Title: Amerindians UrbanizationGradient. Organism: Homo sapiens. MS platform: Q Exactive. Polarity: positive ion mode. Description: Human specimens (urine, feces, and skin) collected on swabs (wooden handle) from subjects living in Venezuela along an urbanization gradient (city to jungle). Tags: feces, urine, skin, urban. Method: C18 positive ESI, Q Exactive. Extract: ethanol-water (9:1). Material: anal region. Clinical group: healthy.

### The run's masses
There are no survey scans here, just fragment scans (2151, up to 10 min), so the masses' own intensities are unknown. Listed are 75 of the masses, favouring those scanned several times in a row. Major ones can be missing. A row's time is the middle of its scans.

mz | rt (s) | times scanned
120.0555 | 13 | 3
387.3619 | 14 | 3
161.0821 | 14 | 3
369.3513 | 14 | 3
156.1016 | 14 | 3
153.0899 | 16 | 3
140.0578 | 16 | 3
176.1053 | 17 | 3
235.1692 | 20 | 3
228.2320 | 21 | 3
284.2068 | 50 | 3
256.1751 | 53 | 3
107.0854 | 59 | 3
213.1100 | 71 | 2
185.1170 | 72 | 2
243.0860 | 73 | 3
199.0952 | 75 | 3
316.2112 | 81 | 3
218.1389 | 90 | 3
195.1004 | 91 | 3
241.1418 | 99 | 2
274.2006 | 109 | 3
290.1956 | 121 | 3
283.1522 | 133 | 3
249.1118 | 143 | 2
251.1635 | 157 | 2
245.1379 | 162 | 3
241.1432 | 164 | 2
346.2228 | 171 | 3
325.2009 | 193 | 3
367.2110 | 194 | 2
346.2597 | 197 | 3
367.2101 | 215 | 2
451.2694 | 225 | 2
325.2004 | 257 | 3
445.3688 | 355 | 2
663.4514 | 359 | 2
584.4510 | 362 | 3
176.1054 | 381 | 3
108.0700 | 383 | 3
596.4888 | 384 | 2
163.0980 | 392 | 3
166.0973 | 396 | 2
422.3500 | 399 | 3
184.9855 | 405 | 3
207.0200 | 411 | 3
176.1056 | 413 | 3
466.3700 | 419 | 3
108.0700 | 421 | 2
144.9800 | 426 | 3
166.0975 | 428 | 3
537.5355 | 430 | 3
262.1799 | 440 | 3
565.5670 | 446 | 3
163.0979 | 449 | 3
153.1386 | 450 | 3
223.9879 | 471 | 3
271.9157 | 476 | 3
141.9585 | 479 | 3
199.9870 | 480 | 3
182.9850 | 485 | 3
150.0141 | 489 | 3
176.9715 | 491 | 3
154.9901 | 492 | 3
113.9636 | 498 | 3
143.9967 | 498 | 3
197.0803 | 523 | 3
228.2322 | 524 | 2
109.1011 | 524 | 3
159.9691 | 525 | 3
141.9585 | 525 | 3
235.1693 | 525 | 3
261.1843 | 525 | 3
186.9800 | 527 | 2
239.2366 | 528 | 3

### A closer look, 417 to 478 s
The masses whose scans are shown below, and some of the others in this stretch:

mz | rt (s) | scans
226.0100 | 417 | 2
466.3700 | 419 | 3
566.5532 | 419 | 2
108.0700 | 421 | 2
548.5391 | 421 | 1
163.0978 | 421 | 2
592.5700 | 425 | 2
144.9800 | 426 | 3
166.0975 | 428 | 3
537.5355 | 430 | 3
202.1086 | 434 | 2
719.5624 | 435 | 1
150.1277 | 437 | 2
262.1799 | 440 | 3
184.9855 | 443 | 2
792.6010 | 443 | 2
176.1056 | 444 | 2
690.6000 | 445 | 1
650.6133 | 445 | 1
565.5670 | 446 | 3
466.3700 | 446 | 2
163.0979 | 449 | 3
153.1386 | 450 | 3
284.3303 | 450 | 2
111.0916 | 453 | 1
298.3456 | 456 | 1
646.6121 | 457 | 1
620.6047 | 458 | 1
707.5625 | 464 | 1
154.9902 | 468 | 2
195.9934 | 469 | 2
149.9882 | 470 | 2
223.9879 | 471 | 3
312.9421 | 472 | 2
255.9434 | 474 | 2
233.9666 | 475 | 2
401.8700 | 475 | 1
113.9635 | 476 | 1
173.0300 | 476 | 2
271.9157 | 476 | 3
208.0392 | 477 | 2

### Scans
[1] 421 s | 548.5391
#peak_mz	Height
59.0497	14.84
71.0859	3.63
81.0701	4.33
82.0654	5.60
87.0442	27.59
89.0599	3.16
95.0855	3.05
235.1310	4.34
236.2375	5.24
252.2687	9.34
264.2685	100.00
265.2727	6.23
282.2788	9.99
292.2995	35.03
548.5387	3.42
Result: Cer 36:1;O2, C36H71NO3, [M+H-H2O]+; ceramide by its class-specific fragments.
Peaks:
- 59.0497 = C3H7O+
- 81.0701 = C6H9+
- 82.0654 = C5H8N+
- 87.0442 = C4H7O2+
- 236.2375 = C16H30N+
- 252.2687 = C17H34N+
- 264.2685 = C18H34N+
- 282.2788 = C18H36NO+
- 292.2995 = C20H38N+
- 548.5387 = C36H70NO2+ (precursor)

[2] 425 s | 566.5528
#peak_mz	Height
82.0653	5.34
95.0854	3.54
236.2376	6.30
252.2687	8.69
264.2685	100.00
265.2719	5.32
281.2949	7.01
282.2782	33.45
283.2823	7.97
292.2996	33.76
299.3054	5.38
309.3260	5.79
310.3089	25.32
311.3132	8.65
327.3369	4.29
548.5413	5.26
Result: [M+H]+ of Cer 36:1;O2, C36H71NO3 (rule-based lipid annotation).
Peaks:
- 82.0653 = C5H8N+
- 236.2376 = C16H30N+
- 252.2687 = C17H34N+
- 264.2685 = C18H34N+
- 282.2782 = C18H36NO+
- 292.2996 = C20H38N+
- 548.5413 = C36H70NO2+

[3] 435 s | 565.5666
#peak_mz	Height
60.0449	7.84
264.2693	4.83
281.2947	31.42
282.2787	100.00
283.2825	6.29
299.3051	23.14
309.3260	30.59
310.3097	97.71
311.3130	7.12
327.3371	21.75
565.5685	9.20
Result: [M+H]+ of C36H72N2O2; probably N-[2-(hexadecanoylamino)ethyl]octadecanamide, CCCCCCCCCCCCCCCCCC(=O)NCCNC(=O)CCCCCCCCCCCCCCC or a near isomer. Likely class: Fatty Acyls.
Peaks:
- 60.0449 = C2H6NO+
- 264.2693 = C18H34N+
- 281.2947 = C18H37N2+
- 282.2787 = C18H36NO+
- 299.3051 = C18H39N2O+
- 309.3260 = C20H41N2+
- 310.3097 = C20H40NO+
- 327.3371 = C20H43N2O+
- 565.5685 = C36H73N2O2+ (precursor)

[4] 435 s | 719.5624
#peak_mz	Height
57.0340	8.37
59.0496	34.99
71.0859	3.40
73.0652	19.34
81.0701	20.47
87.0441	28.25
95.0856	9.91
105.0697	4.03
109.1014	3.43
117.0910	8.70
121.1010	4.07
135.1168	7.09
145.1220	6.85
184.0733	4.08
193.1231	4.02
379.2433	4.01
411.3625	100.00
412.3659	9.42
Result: Fragments with one fitting formula: 135.1168 C10H15+, 117.0910 C6H13O2+, 95.0856 C7H11+, 87.0441 C4H7O2+, 81.0701 C6H9+, 73.0652 C4H9O+, 59.0496 C3H7O+, 57.0340 C3H5O+. Tentative formulas, best first: C47H75O5+, score 0.20. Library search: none.

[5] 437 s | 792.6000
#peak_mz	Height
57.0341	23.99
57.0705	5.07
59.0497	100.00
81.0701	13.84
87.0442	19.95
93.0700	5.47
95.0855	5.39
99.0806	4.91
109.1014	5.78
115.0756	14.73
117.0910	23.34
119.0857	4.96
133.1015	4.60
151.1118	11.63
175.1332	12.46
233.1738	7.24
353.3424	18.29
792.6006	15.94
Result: A weak lead: HexCer 38:2;O3, C44H83NO9, [M+Na]+. Another ion of the same compound would help confirm this.
Peaks:
- 57.0341 = C3H5O+
- 57.0705 = C4H9+
- 59.0497 = C3H7O+
- 81.0701 = C6H9+
- 87.0442 = C4H7O2+
- 93.0700 = C7H9+
- 95.0855 = C7H11+
- 99.0806 = C6H11O+
- 109.1014 = C8H13+
- 115.0756 = C6H11O2+
- 117.0910 = C6H13O2+
- 119.0857 = C9H11+
- 151.1118 = C10H15O+
- 175.1332 = C9H19O3+
- 233.1738 = C12H25O4+
- 353.3424 = C23H45O2+
- 792.6006 = C44H83NNaO9+ (precursor)

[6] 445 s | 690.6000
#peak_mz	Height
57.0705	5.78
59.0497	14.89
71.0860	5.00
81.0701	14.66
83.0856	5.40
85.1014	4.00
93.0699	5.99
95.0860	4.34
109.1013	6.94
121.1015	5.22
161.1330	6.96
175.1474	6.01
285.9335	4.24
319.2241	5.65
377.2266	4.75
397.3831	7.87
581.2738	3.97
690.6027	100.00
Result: Best ion formula, uncertain: C41H81NNaO5+. Another ion of the same compound would help confirm this.
Peaks:
- 57.0705 = C4H9+
- 59.0497 = C3H7O+
- 71.0860 = C5H11+
- 81.0701 = C6H9+
- 83.0856 = C6H11+
- 85.1014 = C6H13+
- 93.0699 = C7H9+
- 95.0860 = C7H11+
- 109.1013 = C8H13+
- 161.1330 = C12H17+
- 175.1474 = C13H19+
- 319.2241 = C18H32NaO3+
- 690.6027 = C41H81NNaO5+ (precursor)

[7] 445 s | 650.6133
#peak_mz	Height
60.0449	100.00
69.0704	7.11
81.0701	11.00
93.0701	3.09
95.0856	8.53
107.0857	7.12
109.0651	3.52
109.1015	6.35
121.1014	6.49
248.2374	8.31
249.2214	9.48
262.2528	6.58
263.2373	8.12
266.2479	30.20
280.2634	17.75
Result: Fragments with one fitting formula: 109.1015 C8H13+, 107.0857 C8H11+, 95.0856 C7H11+, 81.0701 C6H9+, 69.0704 C5H9+, 60.0449 C2H6NO+. No formula scored well. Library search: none.

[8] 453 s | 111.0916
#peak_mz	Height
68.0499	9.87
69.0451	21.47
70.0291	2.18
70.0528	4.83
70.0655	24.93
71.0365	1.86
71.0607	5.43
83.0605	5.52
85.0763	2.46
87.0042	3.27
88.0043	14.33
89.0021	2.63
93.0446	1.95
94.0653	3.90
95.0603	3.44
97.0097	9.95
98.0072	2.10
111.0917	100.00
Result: Ion formula C6H11N2+; adduct and structure open.
Peaks:
- 68.0499 = C4H6N+
- 69.0451 = C3H5N2+
- 70.0655 = C4H8N+
- 71.0607 = C3H7N2+
- 83.0605 = C4H7N2+
- 85.0763 = C4H9N2+
- 94.0653 = C6H8N+
- 95.0603 = C5H7N2+
- 111.0917 = C6H11N2+ (precursor)

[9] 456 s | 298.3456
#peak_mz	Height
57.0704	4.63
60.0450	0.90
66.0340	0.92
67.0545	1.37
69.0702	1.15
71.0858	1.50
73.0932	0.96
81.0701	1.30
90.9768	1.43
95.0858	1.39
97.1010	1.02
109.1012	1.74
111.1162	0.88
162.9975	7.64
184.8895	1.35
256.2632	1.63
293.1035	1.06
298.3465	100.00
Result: Best ion formula, uncertain: C20H44N+. May be an in-source fragment.

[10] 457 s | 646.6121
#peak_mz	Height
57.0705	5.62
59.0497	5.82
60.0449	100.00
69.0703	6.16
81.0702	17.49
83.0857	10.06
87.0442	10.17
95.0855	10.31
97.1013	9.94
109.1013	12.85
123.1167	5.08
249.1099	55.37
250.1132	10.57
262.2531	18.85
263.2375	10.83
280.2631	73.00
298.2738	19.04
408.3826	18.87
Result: A weak lead: Cer 42:2;O3, C42H81NO4, [M+H-H2O]+.
Peaks:
- 57.0705 = C4H9+
- 59.0497 = C3H7O+
- 60.0449 = C2H6NO+
- 69.0703 = C5H9+
- 81.0702 = C6H9+
- 83.0857 = C6H11+
- 87.0442 = C4H7O2+
- 95.0855 = C7H11+
- 97.1013 = C7H13+
- 109.1013 = C8H13+
- 123.1167 = C9H15+
- 262.2531 = C18H32N+
- 263.2375 = C18H31O+
- 280.2631 = C18H34NO+
- 298.2738 = C18H36NO2+
- 408.3826 = C26H50NO2+

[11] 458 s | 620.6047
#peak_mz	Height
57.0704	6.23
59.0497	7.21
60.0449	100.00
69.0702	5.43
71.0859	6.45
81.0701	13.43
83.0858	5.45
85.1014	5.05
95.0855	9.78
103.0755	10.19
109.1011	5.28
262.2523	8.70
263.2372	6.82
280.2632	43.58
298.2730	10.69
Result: Fragments with one fitting formula: 109.1011 C8H13+, 103.0755 C5H11O2+, 95.0855 C7H11+, 85.1014 C6H13+, 83.0858 C6H11+, 81.0701 C6H9+, 71.0859 C5H11+, 69.0702 C5H9+, 60.0449 C2H6NO+, 59.0497 C3H7O+, 57.0704 C4H9+. No formula scored well. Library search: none.

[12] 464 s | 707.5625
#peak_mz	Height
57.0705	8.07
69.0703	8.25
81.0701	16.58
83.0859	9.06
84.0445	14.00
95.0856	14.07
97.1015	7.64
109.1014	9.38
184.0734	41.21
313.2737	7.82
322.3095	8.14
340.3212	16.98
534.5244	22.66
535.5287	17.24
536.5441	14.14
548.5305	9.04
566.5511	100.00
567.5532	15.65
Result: Fragments with one fitting formula: 109.1014 C8H13+, 97.1015 C7H13+, 95.0856 C7H11+, 84.0445 C4H6NO+, 83.0859 C6H11+, 81.0701 C6H9+, 69.0703 C5H9+, 57.0705 C4H9+. No formula scored well. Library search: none.

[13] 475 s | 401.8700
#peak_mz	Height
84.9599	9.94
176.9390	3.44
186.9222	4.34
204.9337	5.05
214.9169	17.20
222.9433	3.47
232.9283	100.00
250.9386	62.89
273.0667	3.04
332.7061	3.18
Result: Likely inorganic or metal-containing ion.

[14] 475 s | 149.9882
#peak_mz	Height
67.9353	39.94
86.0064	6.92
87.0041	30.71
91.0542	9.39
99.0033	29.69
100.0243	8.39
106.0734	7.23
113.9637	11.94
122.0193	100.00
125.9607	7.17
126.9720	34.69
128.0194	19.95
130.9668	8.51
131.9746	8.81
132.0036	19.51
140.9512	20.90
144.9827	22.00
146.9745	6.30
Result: Likely inorganic or metal-containing ion. A better scan would help confirm this.

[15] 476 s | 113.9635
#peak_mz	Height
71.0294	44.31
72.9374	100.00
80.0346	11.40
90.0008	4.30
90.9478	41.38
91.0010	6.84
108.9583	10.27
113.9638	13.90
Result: Reads as iron adduct ion (FeC2H4NO+).

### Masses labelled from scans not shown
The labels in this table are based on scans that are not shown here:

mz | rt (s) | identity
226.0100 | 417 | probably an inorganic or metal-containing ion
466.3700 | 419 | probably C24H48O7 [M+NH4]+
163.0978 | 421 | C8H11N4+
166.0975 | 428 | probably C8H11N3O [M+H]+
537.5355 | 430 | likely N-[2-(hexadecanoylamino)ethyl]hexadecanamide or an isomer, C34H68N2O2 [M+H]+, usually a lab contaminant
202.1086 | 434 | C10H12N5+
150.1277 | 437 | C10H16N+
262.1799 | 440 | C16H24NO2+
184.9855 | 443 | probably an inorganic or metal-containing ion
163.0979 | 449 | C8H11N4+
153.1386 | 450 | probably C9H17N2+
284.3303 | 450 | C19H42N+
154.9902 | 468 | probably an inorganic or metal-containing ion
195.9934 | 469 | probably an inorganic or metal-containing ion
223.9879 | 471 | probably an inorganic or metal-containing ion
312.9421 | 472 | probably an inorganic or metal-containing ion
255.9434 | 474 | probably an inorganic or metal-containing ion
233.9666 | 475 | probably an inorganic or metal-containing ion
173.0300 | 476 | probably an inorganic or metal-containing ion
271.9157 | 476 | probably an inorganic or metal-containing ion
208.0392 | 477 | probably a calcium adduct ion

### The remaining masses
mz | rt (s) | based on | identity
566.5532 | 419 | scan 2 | Cer 36:1;O2, C36H71NO3 [M+H]+
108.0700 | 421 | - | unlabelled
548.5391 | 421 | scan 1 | Cer 36:1;O2, C36H71NO3 [M+H-H2O]+
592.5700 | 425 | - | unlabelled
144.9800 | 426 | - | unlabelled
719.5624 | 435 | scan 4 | unlabelled
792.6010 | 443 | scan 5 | tentatively HexCer 38:2;O3, C44H83NO9 [M+Na]+
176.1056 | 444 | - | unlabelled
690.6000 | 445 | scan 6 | tentatively C41H81NNaO5+
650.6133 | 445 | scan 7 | unlabelled
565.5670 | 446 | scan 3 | likely N-[2-(hexadecanoylamino)ethyl]octadecanamide or an isomer, C36H72N2O2 [M+H]+, usually a lab contaminant
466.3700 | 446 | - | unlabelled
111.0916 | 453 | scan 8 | C6H11N2+
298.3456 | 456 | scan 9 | tentatively C20H44N+
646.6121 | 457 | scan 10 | tentatively Cer 42:2;O3, C42H81NO4 [M+H-H2O]+
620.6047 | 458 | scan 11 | unlabelled
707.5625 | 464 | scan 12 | unlabelled
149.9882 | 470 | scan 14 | probably an inorganic or metal-containing ion
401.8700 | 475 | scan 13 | probably an inorganic or metal-containing ion
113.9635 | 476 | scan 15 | probably an iron adduct ion